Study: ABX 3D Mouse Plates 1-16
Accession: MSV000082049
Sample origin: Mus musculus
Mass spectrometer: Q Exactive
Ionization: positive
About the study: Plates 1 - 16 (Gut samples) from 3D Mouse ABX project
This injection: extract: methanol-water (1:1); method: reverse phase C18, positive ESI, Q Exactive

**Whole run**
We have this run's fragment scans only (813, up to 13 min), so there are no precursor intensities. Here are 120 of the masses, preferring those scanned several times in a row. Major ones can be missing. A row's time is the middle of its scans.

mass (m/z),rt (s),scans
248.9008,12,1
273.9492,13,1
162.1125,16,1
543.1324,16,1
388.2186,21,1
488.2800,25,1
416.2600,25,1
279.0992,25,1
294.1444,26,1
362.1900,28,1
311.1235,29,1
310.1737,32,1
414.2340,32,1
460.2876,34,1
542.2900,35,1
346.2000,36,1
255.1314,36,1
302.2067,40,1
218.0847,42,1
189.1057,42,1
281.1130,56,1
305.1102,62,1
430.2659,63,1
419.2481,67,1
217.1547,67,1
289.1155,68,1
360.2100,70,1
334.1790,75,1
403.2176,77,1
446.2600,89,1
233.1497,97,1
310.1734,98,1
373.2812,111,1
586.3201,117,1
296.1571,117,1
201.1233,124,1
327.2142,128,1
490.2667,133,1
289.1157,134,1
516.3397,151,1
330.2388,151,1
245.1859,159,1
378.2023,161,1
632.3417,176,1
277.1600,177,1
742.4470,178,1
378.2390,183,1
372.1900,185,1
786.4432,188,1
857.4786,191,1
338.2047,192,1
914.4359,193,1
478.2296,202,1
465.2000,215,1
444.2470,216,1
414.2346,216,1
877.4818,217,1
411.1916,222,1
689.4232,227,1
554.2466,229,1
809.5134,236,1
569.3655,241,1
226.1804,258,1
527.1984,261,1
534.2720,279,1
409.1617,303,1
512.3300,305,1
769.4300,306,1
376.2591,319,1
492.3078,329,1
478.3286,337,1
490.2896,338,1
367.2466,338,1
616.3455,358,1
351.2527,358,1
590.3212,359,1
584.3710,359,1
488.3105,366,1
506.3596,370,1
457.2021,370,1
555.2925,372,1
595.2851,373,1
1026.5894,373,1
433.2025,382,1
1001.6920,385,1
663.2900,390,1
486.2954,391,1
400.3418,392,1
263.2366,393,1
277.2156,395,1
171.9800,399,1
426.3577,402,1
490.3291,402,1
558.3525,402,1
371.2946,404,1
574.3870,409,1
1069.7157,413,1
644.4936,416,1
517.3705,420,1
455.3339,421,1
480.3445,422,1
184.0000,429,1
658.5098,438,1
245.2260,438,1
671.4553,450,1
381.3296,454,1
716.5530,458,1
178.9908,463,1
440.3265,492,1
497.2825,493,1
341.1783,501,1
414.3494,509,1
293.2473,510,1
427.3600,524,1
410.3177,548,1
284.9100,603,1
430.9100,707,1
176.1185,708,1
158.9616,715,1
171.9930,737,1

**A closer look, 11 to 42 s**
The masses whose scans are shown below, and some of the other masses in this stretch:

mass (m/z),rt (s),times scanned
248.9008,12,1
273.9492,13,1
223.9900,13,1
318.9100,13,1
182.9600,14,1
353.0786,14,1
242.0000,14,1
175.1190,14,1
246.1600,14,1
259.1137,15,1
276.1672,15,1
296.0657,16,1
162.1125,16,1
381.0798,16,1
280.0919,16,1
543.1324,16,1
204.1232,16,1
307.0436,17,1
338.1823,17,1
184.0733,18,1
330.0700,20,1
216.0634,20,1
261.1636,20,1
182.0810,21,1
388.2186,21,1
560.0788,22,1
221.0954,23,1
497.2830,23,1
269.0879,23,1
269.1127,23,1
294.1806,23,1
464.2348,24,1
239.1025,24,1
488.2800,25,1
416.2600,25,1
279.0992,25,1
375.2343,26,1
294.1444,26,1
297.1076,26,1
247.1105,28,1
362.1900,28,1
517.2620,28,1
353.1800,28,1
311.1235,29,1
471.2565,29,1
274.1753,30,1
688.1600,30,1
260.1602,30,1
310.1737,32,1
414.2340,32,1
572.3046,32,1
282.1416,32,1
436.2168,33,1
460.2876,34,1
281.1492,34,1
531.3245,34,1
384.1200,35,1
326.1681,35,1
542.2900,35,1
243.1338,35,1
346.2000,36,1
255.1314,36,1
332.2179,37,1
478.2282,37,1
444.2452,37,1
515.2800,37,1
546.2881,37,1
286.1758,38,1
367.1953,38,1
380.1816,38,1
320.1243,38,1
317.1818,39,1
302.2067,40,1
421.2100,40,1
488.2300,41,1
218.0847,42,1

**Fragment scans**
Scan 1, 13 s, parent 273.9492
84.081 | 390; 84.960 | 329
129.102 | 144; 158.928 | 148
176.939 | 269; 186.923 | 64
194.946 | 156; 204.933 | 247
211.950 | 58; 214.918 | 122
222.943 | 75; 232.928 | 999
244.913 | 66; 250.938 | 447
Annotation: Likely inorganic or metal-containing ion.

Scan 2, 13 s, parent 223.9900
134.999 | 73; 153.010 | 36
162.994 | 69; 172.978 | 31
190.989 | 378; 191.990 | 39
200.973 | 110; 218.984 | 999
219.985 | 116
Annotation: Likely metal adduct ion.

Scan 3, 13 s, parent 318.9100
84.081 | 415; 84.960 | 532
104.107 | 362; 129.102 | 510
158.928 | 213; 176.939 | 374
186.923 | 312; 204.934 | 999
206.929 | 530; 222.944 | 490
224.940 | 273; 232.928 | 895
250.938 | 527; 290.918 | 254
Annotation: Likely inorganic or metal-containing ion.

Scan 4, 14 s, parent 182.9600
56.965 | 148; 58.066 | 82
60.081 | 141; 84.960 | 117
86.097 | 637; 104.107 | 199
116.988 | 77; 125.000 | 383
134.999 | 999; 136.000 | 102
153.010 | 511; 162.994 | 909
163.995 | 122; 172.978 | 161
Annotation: No confident match or formula.

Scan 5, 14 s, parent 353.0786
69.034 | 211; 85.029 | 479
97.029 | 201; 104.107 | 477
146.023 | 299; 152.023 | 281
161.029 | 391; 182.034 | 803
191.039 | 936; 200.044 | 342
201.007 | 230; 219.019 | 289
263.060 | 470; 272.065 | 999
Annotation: By mass alone: 104.107 C5H14NO+, 97.029 C5H5O2+, 85.029 C4H5O2+, 69.034 C4H5O+. Commonly read as 104.107 (choline), though other structures fit.

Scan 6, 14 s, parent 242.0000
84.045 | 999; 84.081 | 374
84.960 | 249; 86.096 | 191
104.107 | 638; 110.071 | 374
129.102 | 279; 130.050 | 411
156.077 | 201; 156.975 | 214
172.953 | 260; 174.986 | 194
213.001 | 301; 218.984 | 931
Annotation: Likely inorganic or metal-containing ion. This scan alone may not settle the call.

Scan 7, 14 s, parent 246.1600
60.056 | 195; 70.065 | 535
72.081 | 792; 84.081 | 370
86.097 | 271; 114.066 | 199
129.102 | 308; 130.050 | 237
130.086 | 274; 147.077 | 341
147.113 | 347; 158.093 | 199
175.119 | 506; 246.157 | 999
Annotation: By mass alone: 114.066 C4H8N3O+, 86.097 C5H12N+, 84.081 C5H10N+, 72.081 C4H10N+, 70.065 C4H8N+. Commonly read as 86.097 (leucine or isoleucine immonium), 84.081 (lysine or pipecolate immonium), 70.065 (proline immonium), though other structures fit.

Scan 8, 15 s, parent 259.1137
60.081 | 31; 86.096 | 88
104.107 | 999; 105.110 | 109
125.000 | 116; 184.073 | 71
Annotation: Ion formula probably C8H21NO6P+. What was isolated is the M+1 isotope of that ion.

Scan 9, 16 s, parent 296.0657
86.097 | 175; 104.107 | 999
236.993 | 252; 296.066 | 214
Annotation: [M+K]+ of C8H20NO6P, probably Glycero-3-phosphocholine, C[N+](C)(C)CCOP(=O)([O-])OCC(O)CO. Likely class: Glycerophospholipids.
Fragment ions:
296.066 = precursor
236.993 = C5H11KO6P+ (*CCOP(=O)([O-])OCC(O)CO)
104.107 = C5H14NO+ choline
86.097 = C5H12N+
Possible structures for C8H20NO6P [M+K]+ (probability):
Glycero-3-phosphocholine, C[N+](C)(C)CCOP(=O)([O-])OCC(O)CO, p=87%
not listed, p=13%

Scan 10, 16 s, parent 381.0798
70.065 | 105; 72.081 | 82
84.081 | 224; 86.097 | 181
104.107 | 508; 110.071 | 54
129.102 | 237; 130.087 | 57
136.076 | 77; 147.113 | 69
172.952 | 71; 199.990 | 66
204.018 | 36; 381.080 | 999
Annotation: Candidate ion formulas, none certain: C11H18N4O9P+ 0.09. By mass alone: 147.113 C6H15N2O2+, 136.076 C8H10NO+, 130.087 C6H12NO2+, 129.102 C6H13N2O+, 110.071 C5H8N3+, 104.107 C5H14NO+, 86.097 C5H12N+, 84.081 C5H10N+, 72.081 C4H10N+, 70.065 C4H8N+. Commonly read as 136.076 (tyrosine immonium), 104.107 (choline), 86.097 (leucine or isoleucine immonium), though other structures fit.

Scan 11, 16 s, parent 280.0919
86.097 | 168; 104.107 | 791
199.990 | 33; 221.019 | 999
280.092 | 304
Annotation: Elutes with scan 9, and the two masses fit one molecule, C8H20NO6P, as [M+K]+ there and [M+Na]+ here. [M+Na]+ of C8H20NO6P: Glycero-3-phosphocholine, C[N+](C)(C)CCOP(=O)([O-])OCC(O)CO. Likely class: Glycerophospholipids.
Fragment ions:
280.092 = precursor
221.019 = C5H11NaO6P+ (*CCOP(=O)([O-])OCC(O)CO)
104.107 = C5H14NO+ choline
86.097 = C5H12N+
Possible structures for C8H20NO6P [M+Na]+ (probability):
Glycero-3-phosphocholine, C[N+](C)(C)CCOP(=O)([O-])OCC(O)CO, p=98%
not listed, p=2%

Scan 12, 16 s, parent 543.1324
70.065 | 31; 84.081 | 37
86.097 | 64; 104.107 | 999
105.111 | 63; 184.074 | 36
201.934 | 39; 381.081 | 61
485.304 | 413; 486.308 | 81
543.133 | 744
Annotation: The ion is C21H28NaO15+. This scan alone may not settle the call. Some main peaks are unassigned, so the spectrum may be mixed.

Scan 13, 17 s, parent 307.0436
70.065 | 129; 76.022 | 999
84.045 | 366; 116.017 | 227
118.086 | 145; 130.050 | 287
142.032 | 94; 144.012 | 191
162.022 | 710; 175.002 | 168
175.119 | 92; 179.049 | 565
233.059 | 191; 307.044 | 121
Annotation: Neutral losses: C5H8O4 to 175.002. By mass alone: 130.050 C5H8NO3+, 84.045 C4H6NO+, 70.065 C4H8N+. Commonly read as 84.045 (glutamate or glutamine fragment), though other structures fit.

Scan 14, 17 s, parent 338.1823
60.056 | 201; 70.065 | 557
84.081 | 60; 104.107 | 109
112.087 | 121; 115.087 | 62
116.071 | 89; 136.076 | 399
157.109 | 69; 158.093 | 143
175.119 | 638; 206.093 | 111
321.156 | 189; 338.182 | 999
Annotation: [M+H]+ of C15H23N5O4; probably Kyotorphin, N=C(N)NCCCC(NC(=O)C(N)Cc1ccc(O)cc1)C(=O)O or a near isomer. Likely class: Carboxylic acids and derivatives.
Fragment ions:
338.182 = precursor
321.156 = C15H21N4O4+
206.093 = C10H12N3O2+
175.119 = C6H15N4O2+
158.093 = C6H12N3O2+
157.109 = C6H13N4O+
136.076 = C8H10NO+
116.071 = C5H10NO2+
115.087 = C5H11N2O+
112.087 = C5H10N3+
104.107 = C5H14NO+
84.081 = C5H10N+
70.065 = C4H8N+

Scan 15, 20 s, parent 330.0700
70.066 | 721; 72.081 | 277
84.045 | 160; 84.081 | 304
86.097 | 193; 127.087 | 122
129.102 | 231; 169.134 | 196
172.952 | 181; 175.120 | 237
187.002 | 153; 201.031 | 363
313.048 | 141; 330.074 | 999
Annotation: By mass alone: 129.102 C6H13N2O+, 127.087 C6H11N2O+, 86.097 C5H12N+, 84.081 C5H10N+, 84.045 C4H6NO+, 72.081 C4H10N+, 70.066 C4H8N+. Commonly read as 86.097 (leucine or isoleucine immonium), 84.081 (lysine or pipecolate immonium), 84.045 (glutamate or glutamine fragment), though other structures fit.

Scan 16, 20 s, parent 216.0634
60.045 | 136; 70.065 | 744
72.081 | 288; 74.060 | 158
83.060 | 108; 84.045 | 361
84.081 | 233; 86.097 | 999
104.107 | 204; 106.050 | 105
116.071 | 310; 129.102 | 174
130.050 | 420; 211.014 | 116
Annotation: [M+H]+ of C5H14NO6P; best candidate, uncertain: glycerol-3-phosphoethanolamine, NCCOP(=O)(O)OCC(O)CO. Another ion of the same compound would help confirm this.
Fragment ions:
130.050 = C5H8NO3+
116.071 = C5H10NO2+
106.050 = C3H8NO3+
104.107 = C5H14NO+
86.097 = C5H12N+
84.081 = C5H10N+
84.045 = C4H6NO+
74.060 = C3H8NO+
72.081 = C4H10N+
70.065 = C4H8N+
60.045 = C2H6NO+

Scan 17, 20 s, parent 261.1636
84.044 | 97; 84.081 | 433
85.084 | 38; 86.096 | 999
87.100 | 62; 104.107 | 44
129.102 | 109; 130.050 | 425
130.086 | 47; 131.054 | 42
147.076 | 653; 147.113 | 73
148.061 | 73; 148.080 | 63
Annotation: Ion C11H22N3O4+, likely [M+H]+ of C11H21N3O4; structure open. What was isolated is the M+1 isotope of that ion.

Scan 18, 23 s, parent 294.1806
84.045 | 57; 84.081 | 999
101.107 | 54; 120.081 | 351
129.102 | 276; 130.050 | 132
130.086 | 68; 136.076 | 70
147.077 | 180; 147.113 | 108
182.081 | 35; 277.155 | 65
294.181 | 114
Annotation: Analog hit: a known compound | NCCCCC(NC(=O)Cc1ccccc1)C(=O)O | [M+H]+ | delta +29.0265 | +CH3N. (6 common, 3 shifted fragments) Formula C15H23N3O3, [M+H]+. The formula is firmer than the structure.
Fragment ions:
294.181 = precursor
277.155 = C15H21N2O3+
147.113 = C6H15N2O2+
136.076 = C8H10NO+
130.086 = C6H12NO2+
129.102 = C6H13N2O+
120.081 = C8H10N+
101.107 = C5H13N2+
84.081 = C5H10N+

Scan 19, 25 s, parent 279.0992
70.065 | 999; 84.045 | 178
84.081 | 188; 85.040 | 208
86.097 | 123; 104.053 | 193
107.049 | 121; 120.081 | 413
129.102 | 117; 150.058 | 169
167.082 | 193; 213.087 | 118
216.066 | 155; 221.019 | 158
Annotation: By mass alone: 167.082 C8H11N2O2+, 129.102 C6H13N2O+, 120.081 C8H10N+, 107.049 C7H7O+, 86.097 C5H12N+, 85.040 C3H5N2O+, 84.081 C5H10N+, 84.045 C4H6NO+, 70.065 C4H8N+. Commonly read as 120.081 (phenylalanine immonium), 84.081 (lysine or pipecolate immonium), 84.045 (glutamate or glutamine fragment), though other structures fit.

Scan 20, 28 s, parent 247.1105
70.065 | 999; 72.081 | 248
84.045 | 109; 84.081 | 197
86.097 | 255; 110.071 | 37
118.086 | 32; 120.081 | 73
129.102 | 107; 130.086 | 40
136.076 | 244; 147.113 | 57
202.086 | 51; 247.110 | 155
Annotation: The ion is C10H19N2O3S+. Likely class: Carboxylic acids and derivatives.
Fragment ions:
247.110 = precursor
147.113 = C6H15N2O2+
136.076 = C8H10NO+
130.086 = C6H12NO2+
129.102 = C6H13N2O+
120.081 = C8H10N+
86.097 = C5H12N+
84.081 = C5H10N+
84.045 = C4H6NO+
72.081 = C4H10N+
70.065 = C4H8N+

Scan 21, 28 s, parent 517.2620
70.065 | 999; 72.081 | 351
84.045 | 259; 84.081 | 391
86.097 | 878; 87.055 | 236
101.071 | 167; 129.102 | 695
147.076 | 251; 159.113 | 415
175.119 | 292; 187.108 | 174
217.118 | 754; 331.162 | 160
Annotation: Ion C21H37N6O9+, likely [M+H]+ of C21H36N6O9; structure open. Likely class: Polypeptides.
Fragment ions:
331.162 = C13H23N4O6+
217.118 = C9H17N2O4+
187.108 = C8H15N2O3+
175.119 = C6H15N4O2+
159.113 = C7H15N2O2+
147.076 = C5H11N2O3+
129.102 = C6H13N2O+
101.071 = C4H9N2O+
87.055 = C3H7N2O+
86.097 = C5H12N+
84.081 = C5H10N+
84.045 = C4H6NO+
72.081 = C4H10N+
70.065 = C4H8N+
Possible structures for C21H36N6O9 [M+H]+ (probability):
CC(C)C(NC(=O)C(N)CO)C(=O)NC(CC(N)=O)C(=O)N1CCCC1C(=O)NC(C(=O)O)C(C)O (in silico), p=14%
not listed, p=86%

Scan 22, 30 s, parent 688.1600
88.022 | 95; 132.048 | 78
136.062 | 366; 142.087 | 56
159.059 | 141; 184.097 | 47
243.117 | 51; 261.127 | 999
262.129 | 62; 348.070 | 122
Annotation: By mass alone: 142.087 C7H12NO2+, 136.062 C5H6N5+. Commonly read as 136.062 (protonated adenine), though other structures fit.

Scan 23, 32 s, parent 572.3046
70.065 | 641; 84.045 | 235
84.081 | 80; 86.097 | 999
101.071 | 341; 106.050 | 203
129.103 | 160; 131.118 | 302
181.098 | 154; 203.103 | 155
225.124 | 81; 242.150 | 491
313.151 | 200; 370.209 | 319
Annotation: Ion C24H42N7O9+, likely [M+H]+ of C24H41N7O9; structure open. Likely class: Polypeptides.
Fragment ions:
242.150 = C11H20N3O3+
225.124 = C11H17N2O3+
203.103 = C8H15N2O4+
181.098 = C9H13N2O2+
131.118 = C6H15N2O+
129.103 = C6H13N2O+
106.050 = C3H8NO3+
101.071 = C4H9N2O+
86.097 = C5H12N+
84.081 = C5H10N+
84.045 = C4H6NO+
70.065 = C4H8N+
Possible structures for C24H41N7O9 [M+H]+ (probability):
CC(C)CC(N)C(=O)NC(CCC(N)=O)C(=O)NC(CCC(N)=O)C(=O)N1CCCC1C(=O)NC(CO)C(=O)O (in silico), p=19%
not listed, p=81%

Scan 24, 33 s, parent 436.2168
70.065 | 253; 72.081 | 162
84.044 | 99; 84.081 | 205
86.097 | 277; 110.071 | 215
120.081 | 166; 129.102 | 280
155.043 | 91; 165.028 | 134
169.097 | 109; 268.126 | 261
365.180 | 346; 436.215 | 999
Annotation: Ion C18H31N5NaO6+, likely [M+Na]+ of C18H31N5O6; structure open. Likely class: Polypeptides.
Fragment ions:
436.215 = precursor
365.180 = C15H26N4NaO5+
169.097 = C8H13N2O2+
165.028 = C5H6N2NaO3+
155.043 = C4H8N2NaO3+
129.102 = C6H13N2O+
120.081 = C8H10N+
110.071 = C5H8N3+
86.097 = C5H12N+
84.081 = C5H10N+
84.044 = C4H6NO+
72.081 = C4H10N+
70.065 = C4H8N+
Possible structures for C18H31N5O6 [M+Na]+ (probability):
CC(C)CC(N)C(=O)NC(CC(N)=O)C(=O)N1CCCC1C(=O)NC(C)C(=O)O (in silico), p=15%
CCC(C)C(N)C(=O)NC(CC(N)=O)C(=O)N1CCCC1C(=O)NC(C)C(=O)O (in silico), p=6%
not listed, p=79%

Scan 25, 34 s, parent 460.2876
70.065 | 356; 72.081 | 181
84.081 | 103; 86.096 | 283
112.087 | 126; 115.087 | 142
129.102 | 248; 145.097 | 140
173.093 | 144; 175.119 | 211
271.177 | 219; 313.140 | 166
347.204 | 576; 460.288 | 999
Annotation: Ion C19H38N7O6+, likely [M+H]+ of C19H37N7O6; structure open.
Fragment ions:
460.288 = precursor
347.204 = C13H27N6O5+
313.140 = C14H21N2O6+
271.177 = C12H23N4O3+
175.119 = C6H15N4O2+
173.093 = C7H13N2O3+
145.097 = C6H13N2O2+
129.102 = C6H13N2O+
115.087 = C5H11N2O+
112.087 = C5H10N3+
86.096 = C5H12N+
84.081 = C5H10N+
72.081 = C4H10N+
70.065 = C4H8N+
Possible structures for C19H37N7O6 [M+H]+ (probability):
CCC(C)C(NC(=O)C(CCCNC(=N)N)NC(=O)C(NC(=O)C(C)N)C(C)O)C(=O)O (in silico), p=8%
CC(C)CC(NC(=O)C(CCCNC(=N)N)NC(=O)C(NC(=O)C(C)N)C(C)O)C(=O)O (in silico), p=7%
not listed, p=85%

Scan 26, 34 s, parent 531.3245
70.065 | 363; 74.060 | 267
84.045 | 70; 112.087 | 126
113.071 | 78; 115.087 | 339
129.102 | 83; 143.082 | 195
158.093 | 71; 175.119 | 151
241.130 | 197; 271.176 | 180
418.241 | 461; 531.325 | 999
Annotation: Ion C22H43N8O7+, likely [M+H]+ of C22H42N8O7; structure open.
Fragment ions:
531.325 = precursor
418.241 = C16H32N7O6+
271.176 = C12H23N4O3+
241.130 = C10H17N4O3+
175.119 = C6H15N4O2+
158.093 = C6H12N3O2+
143.082 = C6H11N2O2+
129.102 = C6H13N2O+
115.087 = C5H11N2O+
113.071 = C5H9N2O+
112.087 = C5H10N3+
84.045 = C4H6NO+
74.060 = C3H8NO+
70.065 = C4H8N+
Possible structures for C22H42N8O7 [M+H]+ (probability):
CC(C)CC(NC(=O)C(CCCNC(=N)N)NC(=O)C(NC(=O)C(C)NC(=O)C(C)N)C(C)O)C(=O)O (in silico), p=8%
CCC(C)C(NC(=O)C(CCCNC(=N)N)NC(=O)C(NC(=O)C(C)NC(=O)C(C)N)C(C)O)C(=O)O (in silico), p=4%
not listed, p=88%

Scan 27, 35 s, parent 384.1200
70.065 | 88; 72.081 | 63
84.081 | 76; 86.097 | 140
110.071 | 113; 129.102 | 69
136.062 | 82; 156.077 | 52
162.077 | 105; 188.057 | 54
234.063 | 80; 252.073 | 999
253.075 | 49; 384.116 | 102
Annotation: Ion C14H23N3NaO6S+, likely [M+Na]+ of C14H23N3O6S; structure open. Another ion of the same compound would help confirm this.
Fragment ions:
384.116 = precursor
252.073 = C9H13N2NaO5+•
156.077 = C6H10N3O2+
129.102 = C6H13N2O+
110.071 = C5H8N3+
86.097 = C5H12N+
84.081 = C5H10N+
72.081 = C4H10N+
70.065 = C4H8N+

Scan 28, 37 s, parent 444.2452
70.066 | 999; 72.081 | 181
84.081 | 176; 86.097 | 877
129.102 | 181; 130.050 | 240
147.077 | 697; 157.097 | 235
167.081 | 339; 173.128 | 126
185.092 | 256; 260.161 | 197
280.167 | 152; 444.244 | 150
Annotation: Ion C19H34N5O7+, likely [M+H]+ of C19H33N5O7; structure open. Likely class: Polypeptides.
Fragment ions:
444.244 = precursor
260.161 = C11H22N3O4+
185.092 = C8H13N2O3+
173.128 = C8H17N2O2+
167.081 = C8H11N2O2+
157.097 = C7H13N2O2+
147.077 = C5H11N2O3+
130.050 = C5H8NO3+
129.102 = C6H13N2O+
86.097 = C5H12N+
84.081 = C5H10N+
72.081 = C4H10N+
70.066 = C4H8N+
Possible structures for C19H33N5O7 [M+H]+ (probability):
CC(C)CC(NC(=O)C(CO)NC(=O)C1CCCN1)C(=O)NC(CCC(N)=O)C(=O)O (in silico), p=7%
CCC(C)C(NC(=O)C(CO)NC(=O)C1CCCN1)C(=O)NC(CCC(N)=O)C(=O)O (in silico), p=4%
not listed, p=89%

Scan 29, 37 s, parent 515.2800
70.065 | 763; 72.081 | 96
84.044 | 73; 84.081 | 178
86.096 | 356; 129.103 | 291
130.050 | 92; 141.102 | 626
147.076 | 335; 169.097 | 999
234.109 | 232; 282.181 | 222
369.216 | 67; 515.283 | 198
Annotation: Ion C22H39N6O8+, likely [M+H]+ of C22H38N6O8; structure open. Likely class: Polypeptides.
Fragment ions:
515.283 = precursor
282.181 = C14H24N3O3+
234.109 = C8H16N3O5+
169.097 = C8H13N2O2+
147.076 = C5H11N2O3+
141.102 = C7H13N2O+
130.050 = C5H8NO3+
129.103 = C6H13N2O+
86.096 = C5H12N+
84.081 = C5H10N+
84.044 = C4H6NO+
72.081 = C4H10N+
70.065 = C4H8N+
Possible structures for C22H38N6O8 [M+H]+ (probability):
CC(C)CC(NC(=O)C(C)NC(=O)C1CCCN1)C(=O)NC(CO)C(=O)NC(CCC(N)=O)C(=O)O (in silico), p=15%
not listed, p=85%

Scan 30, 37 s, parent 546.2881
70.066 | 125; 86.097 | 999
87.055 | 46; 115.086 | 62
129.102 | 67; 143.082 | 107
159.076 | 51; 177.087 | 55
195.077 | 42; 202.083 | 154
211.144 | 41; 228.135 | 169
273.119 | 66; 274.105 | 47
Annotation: Ion C22H40N7O9+, likely [M+H]+ of C22H39N7O9; structure open. Likely class: Polypeptides.
Fragment ions:
274.105 = C11H12N7O2+
228.135 = C10H18N3O3+
211.144 = C11H19N2O2+
195.077 = C9H11N2O3+
177.087 = C6H13N2O4+
159.076 = C6H11N2O3+
143.082 = C6H11N2O2+
129.102 = C6H13N2O+
115.086 = C5H11N2O+
87.055 = C3H7N2O+
86.097 = C5H12N+
70.066 = C4H8N+
Possible structures for C22H39N7O9 [M+H]+ (probability):
CC(C)CC(NC(=O)C(C)NC(=O)C(C)N)C(=O)NC(CC(N)=O)C(=O)NC(CO)C(=O)NC(C)C(=O)O (in silico), p=11%
not listed, p=89%

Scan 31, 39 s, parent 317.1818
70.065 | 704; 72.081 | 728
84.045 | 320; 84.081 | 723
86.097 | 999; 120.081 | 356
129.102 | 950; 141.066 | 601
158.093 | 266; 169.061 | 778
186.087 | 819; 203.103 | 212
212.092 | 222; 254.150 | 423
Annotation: Ion C13H25N4O5+, likely [M+H]+ of C13H24N4O5; structure open.
Fragment ions:
254.150 = C12H20N3O3+
212.092 = C10H14NO4+
203.103 = C8H15N2O4+
186.087 = C7H12N3O3+
169.061 = C7H9N2O3+
158.093 = C6H12N3O2+
141.066 = C6H9N2O2+
129.102 = C6H13N2O+
120.081 = C8H10N+
86.097 = C5H12N+
84.081 = C5H10N+
84.045 = C4H6NO+
72.081 = C4H10N+
70.065 = C4H8N+

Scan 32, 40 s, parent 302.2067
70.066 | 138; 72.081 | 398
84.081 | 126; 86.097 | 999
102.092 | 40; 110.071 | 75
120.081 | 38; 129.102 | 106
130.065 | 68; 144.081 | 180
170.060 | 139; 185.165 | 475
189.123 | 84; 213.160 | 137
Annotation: Ion C14H28N3O4+, likely [M+H]+ of C14H27N3O4; structure open. Likely class: Polypeptides.
Fragment ions:
213.160 = C11H21N2O2+
189.123 = C8H17N2O3+
185.165 = C10H21N2O+
144.081 = C10H10N+
130.065 = C9H8N+
129.102 = C6H13N2O+
110.071 = C5H8N3+
102.092 = C5H12NO+
86.097 = C5H12N+
84.081 = C5H10N+
72.081 = C4H10N+
70.066 = C4H8N+
Possible structures for C14H27N3O4 [M+H]+ (probability):
Ile-Val-Ala, CCC(C)C(N)C(=O)NC(C(=O)NC(C)C(=O)O)C(C)C, p=7%
Leu-Val-Ala, CC(C)CC(N)C(=O)NC(C(=O)NC(C)C(=O)O)C(C)C, p=6%
not listed, p=87%

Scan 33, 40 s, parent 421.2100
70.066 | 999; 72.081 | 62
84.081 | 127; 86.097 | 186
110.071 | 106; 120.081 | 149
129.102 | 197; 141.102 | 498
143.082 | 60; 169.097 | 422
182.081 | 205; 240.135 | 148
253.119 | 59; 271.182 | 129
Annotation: Ion C20H29N4O6+, likely [M+H]+ of C20H28N4O6; structure open. Likely class: Polypeptides.
Fragment ions:
253.119 = C12H17N2O4+
240.135 = C11H18N3O3+
182.081 = C9H12NO3+
169.097 = C8H13N2O2+
143.082 = C6H11N2O2+
141.102 = C7H13N2O+
129.102 = C6H13N2O+
120.081 = C8H10N+
110.071 = C5H8N3+
86.097 = C5H12N+
84.081 = C5H10N+
72.081 = C4H10N+
70.066 = C4H8N+
Possible structures for C20H28N4O6 [M+H]+ (probability):
CC(NC(=O)C(C)NC(=O)C1CCCN1)C(=O)NC(Cc1ccc(O)cc1)C(=O)O (in silico), p=22%
not listed, p=78%

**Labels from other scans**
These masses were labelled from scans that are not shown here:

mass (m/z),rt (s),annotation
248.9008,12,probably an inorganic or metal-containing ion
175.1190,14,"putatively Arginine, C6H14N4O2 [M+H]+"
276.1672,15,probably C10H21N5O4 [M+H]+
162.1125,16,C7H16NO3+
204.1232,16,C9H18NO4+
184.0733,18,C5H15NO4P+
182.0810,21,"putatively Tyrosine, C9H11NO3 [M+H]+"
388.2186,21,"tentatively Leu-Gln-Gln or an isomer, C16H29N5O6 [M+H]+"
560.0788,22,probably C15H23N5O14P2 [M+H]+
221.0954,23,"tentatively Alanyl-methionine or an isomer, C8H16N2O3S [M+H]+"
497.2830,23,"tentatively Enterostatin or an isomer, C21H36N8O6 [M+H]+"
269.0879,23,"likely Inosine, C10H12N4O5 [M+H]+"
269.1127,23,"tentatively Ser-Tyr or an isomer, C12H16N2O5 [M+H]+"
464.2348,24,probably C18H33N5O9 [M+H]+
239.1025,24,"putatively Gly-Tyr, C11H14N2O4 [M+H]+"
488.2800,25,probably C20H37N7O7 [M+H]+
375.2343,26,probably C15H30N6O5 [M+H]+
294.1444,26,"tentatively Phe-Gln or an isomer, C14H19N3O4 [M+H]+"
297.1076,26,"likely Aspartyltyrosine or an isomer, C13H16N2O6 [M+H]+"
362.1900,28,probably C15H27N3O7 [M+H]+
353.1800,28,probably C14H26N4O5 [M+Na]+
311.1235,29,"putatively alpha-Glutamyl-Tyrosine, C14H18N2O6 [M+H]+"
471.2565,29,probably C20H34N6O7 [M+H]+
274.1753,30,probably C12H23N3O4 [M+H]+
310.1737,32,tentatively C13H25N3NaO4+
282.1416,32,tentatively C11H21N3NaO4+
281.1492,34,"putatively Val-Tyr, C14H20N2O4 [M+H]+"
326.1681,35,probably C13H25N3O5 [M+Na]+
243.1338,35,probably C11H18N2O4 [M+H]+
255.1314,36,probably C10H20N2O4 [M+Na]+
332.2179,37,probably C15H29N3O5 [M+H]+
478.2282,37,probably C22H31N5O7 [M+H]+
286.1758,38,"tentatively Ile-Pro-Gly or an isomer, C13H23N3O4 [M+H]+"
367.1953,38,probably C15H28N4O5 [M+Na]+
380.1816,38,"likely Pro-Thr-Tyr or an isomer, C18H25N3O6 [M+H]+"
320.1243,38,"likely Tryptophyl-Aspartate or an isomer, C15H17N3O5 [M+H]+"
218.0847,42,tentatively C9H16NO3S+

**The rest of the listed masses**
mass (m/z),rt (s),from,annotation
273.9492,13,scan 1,probably an inorganic or metal-containing ion
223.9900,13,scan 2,probably a metal adduct ion
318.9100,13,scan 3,probably an inorganic or metal-containing ion
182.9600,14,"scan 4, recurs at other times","no label (perhaps background, or a peak's tail)"
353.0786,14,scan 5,no label
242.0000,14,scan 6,probably an inorganic or metal-containing ion
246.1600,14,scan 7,no label
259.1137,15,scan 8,perhaps an isotope peak of C8H21NO6P+
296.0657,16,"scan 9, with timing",probably [M+K]+ of the molecule that gives 280.0919 (Glycero-3-phosphocholine)
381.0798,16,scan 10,no label
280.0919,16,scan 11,"Glycero-3-phosphocholine, C8H20NO6P [M+Na]+"
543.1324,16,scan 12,probably C21H28NaO15+ (the spectrum may be mixed)
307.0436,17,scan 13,no label
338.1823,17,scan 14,"likely Kyotorphin or an isomer, C15H23N5O4 [M+H]+"
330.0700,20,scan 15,no label
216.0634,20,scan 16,"tentatively glycerol-3-phosphoethanolamine, C5H14NO6P [M+H]+"
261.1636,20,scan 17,perhaps an isotope peak of C11H22N3O4+
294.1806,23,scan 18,probably C15H23N3O3 [M+H]+
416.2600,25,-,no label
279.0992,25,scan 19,no label
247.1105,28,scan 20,C10H19N2O3S+
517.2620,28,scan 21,probably C21H36N6O9 [M+H]+
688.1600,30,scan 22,no label
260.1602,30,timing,probably [M+NH4]+ of the molecule that gives 243.1338 (C11H18N2O4)
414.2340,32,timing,probably [M+H]+ of the molecule that gives 436.2168 (C18H31N5O6)
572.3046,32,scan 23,probably C24H41N7O9 [M+H]+
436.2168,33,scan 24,probably C18H31N5O6 [M+Na]+
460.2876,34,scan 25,probably C19H37N7O6 [M+H]+
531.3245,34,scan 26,probably C22H42N8O7 [M+H]+
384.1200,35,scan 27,probably C14H23N3O6S [M+Na]+
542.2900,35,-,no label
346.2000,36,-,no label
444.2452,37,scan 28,probably C19H33N5O7 [M+H]+
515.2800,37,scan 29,probably C22H38N6O8 [M+H]+
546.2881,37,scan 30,probably C22H39N7O9 [M+H]+
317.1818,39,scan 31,probably C13H24N4O5 [M+H]+
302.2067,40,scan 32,probably C14H27N3O4 [M+H]+
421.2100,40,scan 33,probably C20H28N4O6 [M+H]+
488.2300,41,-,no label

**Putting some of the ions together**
- At 16 s, 2 masses probably come from one molecule, Glycero-3-phosphocholine (C8H20NO6P): 280.0919 [M+Na]+ and 296.0657 [M+K]+.
- At 33 s, 2 masses probably come from one molecule, C18H31N5O6: 436.2168 [M+Na]+ and 414.2340 [M+H]+.
- At 35 s, 2 masses probably come from one molecule, C11H18N2O4: 243.1338 [M+H]+ and 260.1602 [M+NH4]+.